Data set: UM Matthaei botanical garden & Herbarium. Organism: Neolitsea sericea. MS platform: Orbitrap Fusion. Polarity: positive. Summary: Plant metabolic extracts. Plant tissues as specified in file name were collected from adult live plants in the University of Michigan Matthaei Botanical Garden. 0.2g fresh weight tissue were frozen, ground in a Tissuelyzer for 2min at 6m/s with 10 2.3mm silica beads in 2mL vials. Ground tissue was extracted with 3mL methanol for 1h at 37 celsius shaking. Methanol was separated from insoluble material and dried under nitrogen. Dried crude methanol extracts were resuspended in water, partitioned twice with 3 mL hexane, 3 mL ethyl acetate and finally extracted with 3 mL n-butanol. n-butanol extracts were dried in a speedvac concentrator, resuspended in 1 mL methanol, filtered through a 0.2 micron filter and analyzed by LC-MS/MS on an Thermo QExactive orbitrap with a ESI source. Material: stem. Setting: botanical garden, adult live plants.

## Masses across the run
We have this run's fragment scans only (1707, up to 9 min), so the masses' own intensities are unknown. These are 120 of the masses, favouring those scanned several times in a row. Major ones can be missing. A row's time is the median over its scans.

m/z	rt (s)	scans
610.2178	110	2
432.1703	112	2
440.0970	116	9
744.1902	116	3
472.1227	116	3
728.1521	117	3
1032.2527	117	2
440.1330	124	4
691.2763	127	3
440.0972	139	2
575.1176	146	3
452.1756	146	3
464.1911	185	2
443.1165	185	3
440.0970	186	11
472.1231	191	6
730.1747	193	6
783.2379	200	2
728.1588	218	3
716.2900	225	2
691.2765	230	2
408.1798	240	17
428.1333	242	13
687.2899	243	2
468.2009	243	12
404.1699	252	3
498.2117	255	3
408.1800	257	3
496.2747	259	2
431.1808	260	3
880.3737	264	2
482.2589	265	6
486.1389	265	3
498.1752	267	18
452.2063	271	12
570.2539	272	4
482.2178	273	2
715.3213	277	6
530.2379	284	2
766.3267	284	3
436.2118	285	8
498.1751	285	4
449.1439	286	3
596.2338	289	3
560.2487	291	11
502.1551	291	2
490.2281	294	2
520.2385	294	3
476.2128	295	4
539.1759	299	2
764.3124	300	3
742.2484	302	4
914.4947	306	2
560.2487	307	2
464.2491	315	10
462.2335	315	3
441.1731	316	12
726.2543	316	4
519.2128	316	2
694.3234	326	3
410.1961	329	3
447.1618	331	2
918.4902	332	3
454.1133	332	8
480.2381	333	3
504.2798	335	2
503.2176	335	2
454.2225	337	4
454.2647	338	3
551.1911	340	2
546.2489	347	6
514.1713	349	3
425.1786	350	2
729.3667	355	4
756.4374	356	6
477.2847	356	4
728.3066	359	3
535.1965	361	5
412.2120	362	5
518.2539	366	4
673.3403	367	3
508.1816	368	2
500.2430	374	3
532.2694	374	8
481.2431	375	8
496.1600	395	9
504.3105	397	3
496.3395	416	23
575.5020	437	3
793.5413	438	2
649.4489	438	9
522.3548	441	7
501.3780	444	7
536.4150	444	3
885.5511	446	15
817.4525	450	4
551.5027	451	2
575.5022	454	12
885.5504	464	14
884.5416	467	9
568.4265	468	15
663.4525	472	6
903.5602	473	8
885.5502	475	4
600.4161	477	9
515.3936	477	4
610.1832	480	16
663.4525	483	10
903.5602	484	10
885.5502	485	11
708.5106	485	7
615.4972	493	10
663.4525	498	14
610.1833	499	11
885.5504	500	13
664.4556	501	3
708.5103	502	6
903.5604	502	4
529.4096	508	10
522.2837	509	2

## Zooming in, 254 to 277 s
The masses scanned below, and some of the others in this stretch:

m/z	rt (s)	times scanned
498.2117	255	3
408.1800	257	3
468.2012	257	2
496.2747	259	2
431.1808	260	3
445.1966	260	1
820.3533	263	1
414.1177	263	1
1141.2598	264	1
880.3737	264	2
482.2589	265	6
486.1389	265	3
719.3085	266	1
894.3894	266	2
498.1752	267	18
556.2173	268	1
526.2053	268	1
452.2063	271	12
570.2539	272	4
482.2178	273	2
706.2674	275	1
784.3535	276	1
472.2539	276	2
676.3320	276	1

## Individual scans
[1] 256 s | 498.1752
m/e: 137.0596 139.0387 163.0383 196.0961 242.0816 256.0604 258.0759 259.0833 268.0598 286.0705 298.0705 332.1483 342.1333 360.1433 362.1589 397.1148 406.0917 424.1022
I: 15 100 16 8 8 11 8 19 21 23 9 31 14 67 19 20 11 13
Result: C26H28NO9+; most likely C26H27NO9 as [M+H]+. No structure assigned.
Peak assignments:
424.1022 = C22H18NO8+ (loss of C4H10O)
397.1148 = C21H19NO7+•
362.1589 = C19H24NO6+ (loss of C7H4O3)
360.1433 = C19H22NO6+ (loss of C7H6O3)
342.1333 = C19H20NO5+ (loss of C7H8O4)
332.1483 = C18H22NO5+ (loss of C8H6O4)
298.0705 = C16H12NO5+
286.0705 = C15H12NO5+
268.0598 = C15H10NO4+
259.0833 = C14H13NO4+•
258.0759 = C14H12NO4+
256.0604 = C14H10NO4+
242.0816 = C14H12NO3+
196.0961 = C10H14NO3+
163.0383 = C9H7O3+
139.0387 = C7H7O3+
137.0596 = C8H9O2+

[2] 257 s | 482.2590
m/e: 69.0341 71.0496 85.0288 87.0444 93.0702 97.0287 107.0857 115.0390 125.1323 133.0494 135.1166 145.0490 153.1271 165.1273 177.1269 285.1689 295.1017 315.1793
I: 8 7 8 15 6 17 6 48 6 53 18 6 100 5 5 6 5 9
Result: C21H40NO11+; most likely C21H36O11 as [M+NH4]+. No structure assigned.
Peak assignments:
315.1793 = C16H27O6+ (loss of C5H13NO5)
295.1017 = C11H19O9+ (loss of C10H21NO2)
285.1689 = C15H25O5+ (loss of C6H15NO6)
177.1269 = C12H17O+
165.1273 = C11H17O+
153.1271 = C10H17O+
145.0490 = C6H9O4+
135.1166 = C10H15+
133.0494 = C5H9O4+
125.1323 = C9H17+
115.0390 = C5H7O3+
107.0857 = C8H11+
97.0287 = C5H5O2+
93.0702 = C7H9+
87.0444 = C4H7O2+
85.0288 = C4H5O2+
71.0496 = C4H7O+
69.0341 = C4H5O+

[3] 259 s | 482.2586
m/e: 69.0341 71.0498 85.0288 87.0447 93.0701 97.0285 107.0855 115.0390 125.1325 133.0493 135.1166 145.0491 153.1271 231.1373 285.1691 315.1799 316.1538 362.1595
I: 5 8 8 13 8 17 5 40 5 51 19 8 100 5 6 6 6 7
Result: C21H40NO11+; most likely C21H36O11 as [M+NH4]+. No structure assigned.
Peak assignments:
315.1799 = C16H27O6+ (loss of C5H13NO5)
285.1691 = C15H25O5+ (loss of C6H15NO6)
231.1373 = C15H19O2+
153.1271 = C10H17O+
145.0491 = C6H9O4+
135.1166 = C10H15+
133.0493 = C5H9O4+
125.1325 = C9H17+
115.0390 = C5H7O3+
107.0855 = C8H11+
97.0285 = C5H5O2+
93.0701 = C7H9+
87.0447 = C4H7O2+
85.0288 = C4H5O2+
71.0498 = C4H7O+
69.0341 = C4H5O+
Possible structures for C21H36O11 [M+NH4]+ (probability):
C=CC1(C)CCC(C(C)(C)OC2OC(COC3OCC(O)(CO)C3O)C(O)C(O)C2O)O1 (0.13)
CC1(C)C2CCC(O)(COC3OC(COC4OCC(O)(CO)C4O)C(O)C(O)C3O)C1C2 (0.04)
CC1(C)OC2(C)CCC1CC2OC1OC(COC2OCC(O)(CO)C2O)C(O)C(O)C1O (0.04)
Linalool oxide D 3-[apiosyl-(1->6)-glucoside], C=CC1(C)CCC(OC2OC(COC3OCC(O)(CO)C3O)C(O)C(O)C2O)C(C)(C)O1 (0.04)
not listed (0.75)

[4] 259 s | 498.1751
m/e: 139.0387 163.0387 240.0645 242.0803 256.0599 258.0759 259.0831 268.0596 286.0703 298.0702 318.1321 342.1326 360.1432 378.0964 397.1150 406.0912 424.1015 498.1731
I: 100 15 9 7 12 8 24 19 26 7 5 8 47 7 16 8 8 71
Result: C26H28NO9+; most likely C26H27NO9 as [M+H]+. No structure assigned.
Peak assignments:
498.1731 = C26H28NO9+ (precursor)
424.1015 = C22H18NO8+ (loss of C4H10O)
397.1150 = C21H19NO7+•
378.0964 = C21H16NO6+ (loss of C5H12O3)
360.1432 = C19H22NO6+ (loss of C7H6O3)
342.1326 = C19H20NO5+ (loss of C7H8O4)
318.1321 = C17H20NO5+ (loss of C9H8O4)
298.0702 = C16H12NO5+
286.0703 = C15H12NO5+
268.0596 = C15H10NO4+
259.0831 = C14H13NO4+•
258.0759 = C14H12NO4+
256.0599 = C14H10NO4+
242.0803 = C14H12NO3+
240.0645 = C14H10NO3+
163.0387 = C9H7O3+
139.0387 = C7H7O3+

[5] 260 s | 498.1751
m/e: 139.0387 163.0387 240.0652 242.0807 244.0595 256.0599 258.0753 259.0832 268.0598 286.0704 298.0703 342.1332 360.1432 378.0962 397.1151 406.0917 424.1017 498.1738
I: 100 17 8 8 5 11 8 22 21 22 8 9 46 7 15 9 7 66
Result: C26H28NO9+; most likely C26H27NO9 as [M+H]+. No structure assigned.
Peak assignments:
498.1738 = C26H28NO9+ (precursor)
424.1017 = C22H18NO8+ (loss of C4H10O)
397.1151 = C21H19NO7+•
378.0962 = C21H16NO6+ (loss of C5H12O3)
360.1432 = C19H22NO6+ (loss of C7H6O3)
342.1332 = C19H20NO5+ (loss of C7H8O4)
298.0703 = C16H12NO5+
286.0704 = C15H12NO5+
268.0598 = C15H10NO4+
259.0832 = C14H13NO4+•
258.0753 = C14H12NO4+
256.0599 = C14H10NO4+
244.0595 = C13H10NO4+
242.0807 = C14H12NO3+
240.0652 = C14H10NO3+
163.0387 = C9H7O3+
139.0387 = C7H7O3+

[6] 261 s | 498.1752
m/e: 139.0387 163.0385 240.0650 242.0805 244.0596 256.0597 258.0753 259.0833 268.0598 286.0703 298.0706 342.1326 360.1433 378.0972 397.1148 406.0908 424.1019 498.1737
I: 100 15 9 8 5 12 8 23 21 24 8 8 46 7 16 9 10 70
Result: C26H28NO9+; most likely C26H27NO9 as [M+H]+. No structure assigned.
Peak assignments:
498.1737 = C26H28NO9+ (precursor)
424.1019 = C22H18NO8+ (loss of C4H10O)
397.1148 = C21H19NO7+•
378.0972 = C21H16NO6+ (loss of C5H12O3)
360.1433 = C19H22NO6+ (loss of C7H6O3)
342.1326 = C19H20NO5+ (loss of C7H8O4)
298.0706 = C16H12NO5+
286.0703 = C15H12NO5+
268.0598 = C15H10NO4+
259.0833 = C14H13NO4+•
258.0753 = C14H12NO4+
256.0597 = C14H10NO4+
244.0596 = C13H10NO4+
242.0805 = C14H12NO3+
240.0650 = C14H10NO3+
163.0385 = C9H7O3+
139.0387 = C7H7O3+

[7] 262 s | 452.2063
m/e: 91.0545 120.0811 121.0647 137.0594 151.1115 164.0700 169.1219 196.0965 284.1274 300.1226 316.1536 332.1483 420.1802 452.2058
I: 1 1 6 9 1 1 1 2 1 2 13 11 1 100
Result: C26H30NO6+; most likely C26H29NO6 as [M+H]+. No structure assigned.
Peak assignments:
452.2058 = C26H30NO6+ (precursor)
420.1802 = C25H26NO5+ (loss of CH4O)
332.1483 = C18H22NO5+ (loss of C8H8O)
316.1536 = C18H22NO4+ (loss of C8H8O2)
300.1226 = C17H18NO4+ (loss of C9H12O2)
284.1274 = C17H18NO3+ (loss of C9H12O3)
196.0965 = C10H14NO3+
169.1219 = C10H17O2+
164.0700 = C9H10NO2+
151.1115 = C10H15O+
137.0594 = C8H9O2+
121.0647 = C8H9O+
120.0811 = C8H10N+
91.0545 = C7H7+

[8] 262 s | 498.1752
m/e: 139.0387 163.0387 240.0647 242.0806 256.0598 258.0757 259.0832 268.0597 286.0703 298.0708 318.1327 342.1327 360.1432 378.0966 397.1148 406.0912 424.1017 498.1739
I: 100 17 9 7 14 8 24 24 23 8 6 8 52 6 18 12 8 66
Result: C26H28NO9+; most likely C26H27NO9 as [M+H]+. No structure assigned.
Peak assignments:
498.1739 = C26H28NO9+ (precursor)
424.1017 = C22H18NO8+ (loss of C4H10O)
397.1148 = C21H19NO7+•
378.0966 = C21H16NO6+ (loss of C5H12O3)
360.1432 = C19H22NO6+ (loss of C7H6O3)
342.1327 = C19H20NO5+ (loss of C7H8O4)
318.1327 = C17H20NO5+ (loss of C9H8O4)
298.0708 = C16H12NO5+
286.0703 = C15H12NO5+
268.0597 = C15H10NO4+
259.0832 = C14H13NO4+•
258.0757 = C14H12NO4+
256.0598 = C14H10NO4+
242.0806 = C14H12NO3+
240.0647 = C14H10NO3+
163.0387 = C9H7O3+
139.0387 = C7H7O3+

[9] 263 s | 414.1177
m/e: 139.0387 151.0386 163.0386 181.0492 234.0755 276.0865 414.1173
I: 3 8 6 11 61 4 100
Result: Formula only (level 4): ion C21H20NO8+; adduct uncertain.
Peak assignments:
414.1173 = C21H20NO8+ (precursor)
276.0865 = C14H14NO5+ (loss of C7H6O3)
234.0755 = C12H12NO4+ (loss of C9H8O4)
181.0492 = C9H9O4+
163.0386 = C9H7O3+
151.0386 = C8H7O3+
139.0387 = C7H7O3+

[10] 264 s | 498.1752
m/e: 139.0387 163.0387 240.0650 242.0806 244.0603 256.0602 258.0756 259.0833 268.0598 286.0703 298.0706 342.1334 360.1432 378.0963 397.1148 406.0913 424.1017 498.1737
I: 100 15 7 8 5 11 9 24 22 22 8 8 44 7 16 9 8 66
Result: C26H28NO9+; most likely C26H27NO9 as [M+H]+. No structure assigned.
Peak assignments:
498.1737 = C26H28NO9+ (precursor)
424.1017 = C22H18NO8+ (loss of C4H10O)
397.1148 = C21H19NO7+•
378.0963 = C21H16NO6+ (loss of C5H12O3)
360.1432 = C19H22NO6+ (loss of C7H6O3)
342.1334 = C19H20NO5+ (loss of C7H8O4)
298.0706 = C16H12NO5+
286.0703 = C15H12NO5+
268.0598 = C15H10NO4+
259.0833 = C14H13NO4+•
258.0756 = C14H12NO4+
256.0602 = C14H10NO4+
244.0603 = C13H10NO4+
242.0806 = C14H12NO3+
240.0650 = C14H10NO3+
163.0387 = C9H7O3+
139.0387 = C7H7O3+

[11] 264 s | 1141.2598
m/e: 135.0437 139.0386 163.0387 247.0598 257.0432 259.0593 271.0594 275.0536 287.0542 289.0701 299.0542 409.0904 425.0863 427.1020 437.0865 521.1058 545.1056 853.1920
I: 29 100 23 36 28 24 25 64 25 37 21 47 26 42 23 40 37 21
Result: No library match. Formula: undetermined. Small ions: 139.0386 C7H7O3+.

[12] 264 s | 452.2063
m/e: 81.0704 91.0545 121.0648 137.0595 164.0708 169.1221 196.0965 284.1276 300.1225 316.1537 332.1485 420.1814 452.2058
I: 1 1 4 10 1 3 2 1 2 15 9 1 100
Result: C26H30NO6+; most likely C26H29NO6 as [M+H]+. No structure assigned.
Peak assignments:
452.2058 = C26H30NO6+ (precursor)
420.1814 = C25H26NO5+ (loss of CH4O)
332.1485 = C18H22NO5+ (loss of C8H8O)
316.1537 = C18H22NO4+ (loss of C8H8O2)
300.1225 = C17H18NO4+ (loss of C9H12O2)
284.1276 = C17H18NO3+ (loss of C9H12O3)
196.0965 = C10H14NO3+
169.1221 = C10H17O2+
164.0708 = C9H10NO2+
137.0595 = C8H9O2+
121.0648 = C8H9O+
91.0545 = C7H7+
81.0704 = C6H9+

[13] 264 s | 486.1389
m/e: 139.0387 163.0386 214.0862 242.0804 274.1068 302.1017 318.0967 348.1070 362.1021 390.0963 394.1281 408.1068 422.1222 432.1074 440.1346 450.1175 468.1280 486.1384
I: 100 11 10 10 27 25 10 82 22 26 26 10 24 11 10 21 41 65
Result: The ion is C24H24NO10+.
Peak assignments:
486.1384 = C24H24NO10+ (precursor)
468.1280 = C24H22NO9+ (loss of H2O)
450.1175 = C24H20NO8+ (loss of 2 H2O)
440.1346 = C23H22NO8+ (loss of CH2O2)
432.1074 = C24H18NO7+ (loss of 3 H2O)
422.1222 = C23H20NO7+ (loss of CH2O2 + H2O)
408.1068 = C22H18NO7+ (loss of C2H6O3)
394.1281 = C22H20NO6+ (loss of C2H4O4)
390.0963 = C22H16NO6+
362.1021 = C21H16NO5+ (loss of C3H8O5)
348.1070 = C17H18NO7+ (loss of C7H6O3)
318.0967 = C16H16NO6+ (loss of C8H8O4)
302.1017 = C16H16NO5+ (loss of C8H8O5)
274.1068 = C15H16NO4+
242.0804 = C14H12NO3+
214.0862 = C13H12NO2+
163.0386 = C9H7O3+
139.0387 = C7H7O3+

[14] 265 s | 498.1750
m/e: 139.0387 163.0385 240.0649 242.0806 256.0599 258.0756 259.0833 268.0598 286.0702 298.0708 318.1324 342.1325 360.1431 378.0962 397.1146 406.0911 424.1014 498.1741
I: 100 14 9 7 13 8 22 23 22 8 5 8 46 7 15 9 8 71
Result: C26H28NO9+; most likely C26H27NO9 as [M+H]+. No structure assigned.
Peak assignments:
498.1741 = C26H28NO9+ (precursor)
424.1014 = C22H18NO8+ (loss of C4H10O)
397.1146 = C21H19NO7+•
378.0962 = C21H16NO6+ (loss of C5H12O3)
360.1431 = C19H22NO6+ (loss of C7H6O3)
342.1325 = C19H20NO5+ (loss of C7H8O4)
318.1324 = C17H20NO5+ (loss of C9H8O4)
298.0708 = C16H12NO5+
286.0702 = C15H12NO5+
268.0598 = C15H10NO4+
259.0833 = C14H13NO4+•
258.0756 = C14H12NO4+
256.0599 = C14H10NO4+
242.0806 = C14H12NO3+
240.0649 = C14H10NO3+
163.0385 = C9H7O3+
139.0387 = C7H7O3+

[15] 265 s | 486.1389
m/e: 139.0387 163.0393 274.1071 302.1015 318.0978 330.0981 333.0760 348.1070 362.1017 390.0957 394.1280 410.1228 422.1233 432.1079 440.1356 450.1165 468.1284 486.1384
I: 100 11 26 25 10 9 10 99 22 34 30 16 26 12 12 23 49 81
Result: The ion is C24H24NO10+.
Peak assignments:
486.1384 = C24H24NO10+ (precursor)
468.1284 = C24H22NO9+ (loss of H2O)
450.1165 = C24H20NO8+ (loss of 2 H2O)
432.1079 = C24H18NO7+ (loss of 3 H2O)
422.1233 = C23H20NO7+ (loss of CH2O2 + H2O)
410.1228 = C22H20NO7+ (loss of C2H4O3)
394.1280 = C22H20NO6+ (loss of C2H4O4)
390.0957 = C22H16NO6+
362.1017 = C21H16NO5+ (loss of C3H8O5)
348.1070 = C17H18NO7+ (loss of C7H6O3)
333.0760 = C20H13O5+ (loss of C4H11NO5)
330.0981 = C17H16NO6+ (loss of C7H8O4)
318.0978 = C16H16NO6+ (loss of C8H8O4)
302.1015 = C16H16NO5+ (loss of C8H8O5)
274.1071 = C15H16NO4+
163.0393 = C9H7O3+
139.0387 = C7H7O3+

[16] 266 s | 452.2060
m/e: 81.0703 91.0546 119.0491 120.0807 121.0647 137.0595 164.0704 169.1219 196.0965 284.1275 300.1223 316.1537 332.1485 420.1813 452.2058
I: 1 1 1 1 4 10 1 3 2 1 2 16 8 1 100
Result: C26H30NO6+; most likely C26H29NO6 as [M+H]+. No structure assigned.
Peak assignments:
452.2058 = C26H30NO6+ (precursor)
420.1813 = C25H26NO5+ (loss of CH4O)
332.1485 = C18H22NO5+ (loss of C8H8O)
316.1537 = C18H22NO4+ (loss of C8H8O2)
300.1223 = C17H18NO4+ (loss of C9H12O2)
284.1275 = C17H18NO3+ (loss of C9H12O3)
196.0965 = C10H14NO3+
169.1219 = C10H17O2+
164.0704 = C9H10NO2+
137.0595 = C8H9O2+
121.0647 = C8H9O+
120.0807 = C8H10N+
91.0546 = C7H7+
81.0703 = C6H9+

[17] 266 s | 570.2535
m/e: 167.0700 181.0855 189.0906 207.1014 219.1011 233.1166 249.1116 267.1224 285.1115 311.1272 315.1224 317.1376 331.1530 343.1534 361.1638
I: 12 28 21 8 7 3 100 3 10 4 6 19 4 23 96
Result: [M+NH4]+ of C27H36O12; a weak lead is COc1cc(C2Oc3c(OC)cc(CCCO)cc3C2COC2OC(CO)C(O)C(O)C2O)cc(OC)c1O or something close to it.
Peak assignments:
361.1638 = C20H25O6+
343.1534 = C20H23O5+
331.1530 = C19H23O5+
317.1376 = C18H21O5+
315.1224 = C18H19O5+
285.1115 = C17H17O4+
249.1116 = C14H17O4+
219.1011 = C13H15O3+
207.1014 = C12H15O3+
189.0906 = C12H13O2+
181.0855 = C10H13O3+
167.0700 = C9H11O3+

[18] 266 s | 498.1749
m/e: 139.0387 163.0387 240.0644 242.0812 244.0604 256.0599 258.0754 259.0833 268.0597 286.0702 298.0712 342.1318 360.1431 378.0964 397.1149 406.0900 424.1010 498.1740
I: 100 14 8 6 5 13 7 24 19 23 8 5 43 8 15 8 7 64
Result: C26H28NO9+; most likely C26H27NO9 as [M+H]+. No structure assigned.
Peak assignments:
498.1740 = C26H28NO9+ (precursor)
424.1010 = C22H18NO8+ (loss of C4H10O)
397.1149 = C21H19NO7+•
378.0964 = C21H16NO6+ (loss of C5H12O3)
360.1431 = C19H22NO6+ (loss of C7H6O3)
298.0712 = C16H12NO5+
286.0702 = C15H12NO5+
268.0597 = C15H10NO4+
259.0833 = C14H13NO4+•
258.0754 = C14H12NO4+
256.0599 = C14H10NO4+
244.0604 = C13H10NO4+
242.0812 = C14H12NO3+
240.0644 = C14H10NO3+
163.0387 = C9H7O3+
139.0387 = C7H7O3+

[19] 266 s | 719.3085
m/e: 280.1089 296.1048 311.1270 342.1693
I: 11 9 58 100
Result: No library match. Candidate ion formulas, none certain: C28H51N2O19+ 0.08.

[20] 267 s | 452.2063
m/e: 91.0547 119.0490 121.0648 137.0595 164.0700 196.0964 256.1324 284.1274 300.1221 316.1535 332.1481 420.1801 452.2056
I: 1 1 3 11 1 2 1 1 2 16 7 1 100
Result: C26H30NO6+; most likely C26H29NO6 as [M+H]+. No structure assigned.
Peak assignments:
452.2056 = C26H30NO6+ (precursor)
420.1801 = C25H26NO5+ (loss of CH4O)
332.1481 = C18H22NO5+ (loss of C8H8O)
316.1535 = C18H22NO4+ (loss of C8H8O2)
300.1221 = C17H18NO4+ (loss of C9H12O2)
284.1274 = C17H18NO3+ (loss of C9H12O3)
196.0964 = C10H14NO3+
164.0700 = C9H10NO2+
137.0595 = C8H9O2+
121.0648 = C8H9O+
91.0547 = C7H7+

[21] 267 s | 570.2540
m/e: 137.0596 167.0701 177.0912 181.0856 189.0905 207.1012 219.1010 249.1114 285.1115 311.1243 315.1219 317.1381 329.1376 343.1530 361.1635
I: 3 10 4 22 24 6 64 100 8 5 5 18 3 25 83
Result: C27H40NO12+; most likely C27H36O12 as [M+NH4]+. No structure assigned.
Peak assignments:
361.1635 = C20H25O6+
343.1530 = C20H23O5+
317.1381 = C18H21O5+
315.1219 = C18H19O5+
285.1115 = C17H17O4+
249.1114 = C14H17O4+
219.1010 = C13H15O3+
207.1012 = C12H15O3+
189.0905 = C12H13O2+
181.0856 = C10H13O3+
167.0701 = C9H11O3+

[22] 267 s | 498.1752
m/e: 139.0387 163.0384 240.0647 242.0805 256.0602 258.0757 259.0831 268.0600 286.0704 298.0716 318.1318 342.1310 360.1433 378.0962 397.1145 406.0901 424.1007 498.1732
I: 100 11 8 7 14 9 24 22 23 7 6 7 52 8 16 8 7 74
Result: C26H28NO9+; most likely C26H27NO9 as [M+H]+. No structure assigned.
Peak assignments:
498.1732 = C26H28NO9+ (precursor)
424.1007 = C22H18NO8+ (loss of C4H10O)
397.1145 = C21H19NO7+•
378.0962 = C21H16NO6+ (loss of C5H12O3)
360.1433 = C19H22NO6+ (loss of C7H6O3)
298.0716 = C16H12NO5+
286.0704 = C15H12NO5+
268.0600 = C15H10NO4+
259.0831 = C14H13NO4+•
258.0757 = C14H12NO4+
256.0602 = C14H10NO4+
242.0805 = C14H12NO3+
240.0647 = C14H10NO3+
163.0384 = C9H7O3+
139.0387 = C7H7O3+

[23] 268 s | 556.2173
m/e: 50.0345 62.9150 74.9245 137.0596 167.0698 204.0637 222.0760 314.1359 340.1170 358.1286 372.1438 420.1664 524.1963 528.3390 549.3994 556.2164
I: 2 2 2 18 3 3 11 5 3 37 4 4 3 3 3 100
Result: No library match. Candidate ion formulas, none certain: C29H34NO10+ 0.75. Assuming C29H34NO10+: assigned product ions: 420.1664 C21H26NO8+, 372.1438 C20H22NO6+, 358.1286 C19H20NO6+, 340.1170 C19H18NO5+, 222.0760 C11H12NO4+, 167.0698 C9H11O3+, 137.0596 C8H9O2+.

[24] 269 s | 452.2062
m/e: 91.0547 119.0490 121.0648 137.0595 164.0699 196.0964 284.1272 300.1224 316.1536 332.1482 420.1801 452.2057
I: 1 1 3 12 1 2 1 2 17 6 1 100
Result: C26H30NO6+; most likely C26H29NO6 as [M+H]+. No structure assigned.
Peak assignments:
452.2057 = C26H30NO6+ (precursor)
420.1801 = C25H26NO5+ (loss of CH4O)
332.1482 = C18H22NO5+ (loss of C8H8O)
316.1536 = C18H22NO4+ (loss of C8H8O2)
300.1224 = C17H18NO4+ (loss of C9H12O2)
284.1272 = C17H18NO3+ (loss of C9H12O3)
196.0964 = C10H14NO3+
164.0699 = C9H10NO2+
137.0595 = C8H9O2+
121.0648 = C8H9O+
91.0547 = C7H7+

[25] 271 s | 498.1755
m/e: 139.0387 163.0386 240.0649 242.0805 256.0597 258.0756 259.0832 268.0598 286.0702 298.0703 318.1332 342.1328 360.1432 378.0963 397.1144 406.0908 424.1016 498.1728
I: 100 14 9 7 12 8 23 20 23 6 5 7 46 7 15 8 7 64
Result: C26H28NO9+; most likely C26H27NO9 as [M+H]+. No structure assigned.
Peak assignments:
498.1728 = C26H28NO9+ (precursor)
424.1016 = C22H18NO8+ (loss of C4H10O)
397.1144 = C21H19NO7+•
378.0963 = C21H16NO6+ (loss of C5H12O3)
360.1432 = C19H22NO6+ (loss of C7H6O3)
342.1328 = C19H20NO5+ (loss of C7H8O4)
318.1332 = C17H20NO5+ (loss of C9H8O4)
298.0703 = C16H12NO5+
286.0702 = C15H12NO5+
268.0598 = C15H10NO4+
259.0832 = C14H13NO4+•
258.0756 = C14H12NO4+
256.0597 = C14H10NO4+
242.0805 = C14H12NO3+
240.0649 = C14H10NO3+
163.0386 = C9H7O3+
139.0387 = C7H7O3+

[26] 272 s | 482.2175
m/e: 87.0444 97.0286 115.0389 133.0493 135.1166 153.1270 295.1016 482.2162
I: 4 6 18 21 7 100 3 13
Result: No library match. Candidate ion formulas, none certain: C27H32NO7+ 0.86; C22H37NNaO7S+ 0.09. Top candidate: [M+H]+ of C27H31NO7. Assuming C27H32NO7+: fragment formulas: 153.1270 C10H17O+, 135.1166 C10H15+, 133.0493 C5H9O4+, 115.0389 C5H7O3+, 97.0286 C5H5O2+.

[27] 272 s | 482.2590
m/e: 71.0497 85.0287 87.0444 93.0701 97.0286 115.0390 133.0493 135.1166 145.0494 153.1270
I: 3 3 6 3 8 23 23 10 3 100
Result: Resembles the [M+NH4]+ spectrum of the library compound (CC(O)C=CC1C(C)CC(OC2OC(COC3OCC(O)(CO)C3O)C(O)C(O)C2O)CC1(C)C, m/z 524.3065); the precursor differs by -C3H6. Ion C21H40NO11+, neutral C21H36O11. The formula is firmer than the structure.
Peak assignments:
153.1270 = C10H17O+
145.0494 = C6H9O4+
135.1166 = C10H15+
133.0493 = C5H9O4+
115.0390 = C5H7O3+
97.0286 = C5H5O2+
93.0701 = C7H9+
87.0444 = C4H7O2+
85.0287 = C4H5O2+

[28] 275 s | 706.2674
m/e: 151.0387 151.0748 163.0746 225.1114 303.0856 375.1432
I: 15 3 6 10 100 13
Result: Ion formula probably C32H45NNaO15+. Another ion of the same compound would help confirm this.
Peak assignments:
375.1432 = C20H23O7+
303.0856 = C16H15O6+
225.1114 = C12H17O4+
163.0746 = C10H11O2+
151.0387 = C8H7O3+

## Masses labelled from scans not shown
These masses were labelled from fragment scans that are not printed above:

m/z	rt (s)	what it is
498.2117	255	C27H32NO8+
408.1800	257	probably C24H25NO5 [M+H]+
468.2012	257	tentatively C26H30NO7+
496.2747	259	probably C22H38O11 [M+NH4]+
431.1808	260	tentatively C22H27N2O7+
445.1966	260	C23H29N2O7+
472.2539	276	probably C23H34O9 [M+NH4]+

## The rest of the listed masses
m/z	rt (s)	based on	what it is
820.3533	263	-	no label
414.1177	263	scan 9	C21H20NO8+
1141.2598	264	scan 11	no label
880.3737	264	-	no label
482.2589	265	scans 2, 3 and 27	probably C21H36O11 [M+NH4]+
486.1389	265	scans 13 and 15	C24H24NO10+
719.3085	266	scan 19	no label
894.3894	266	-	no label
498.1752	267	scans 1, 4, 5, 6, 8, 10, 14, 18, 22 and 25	probably C26H27NO9 [M+H]+
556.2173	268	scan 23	no label
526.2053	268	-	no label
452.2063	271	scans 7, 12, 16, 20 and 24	probably C26H29NO6 [M+H]+
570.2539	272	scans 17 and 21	tentatively COc1cc(C2Oc3c(OC)cc(CCCO)cc3C2COC2OC(CO)C(O)C(O)C2O)cc(OC)c1O or an isomer, C27H36O12 [M+NH4]+
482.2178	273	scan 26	no label
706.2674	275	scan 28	tentatively C32H45NNaO15+
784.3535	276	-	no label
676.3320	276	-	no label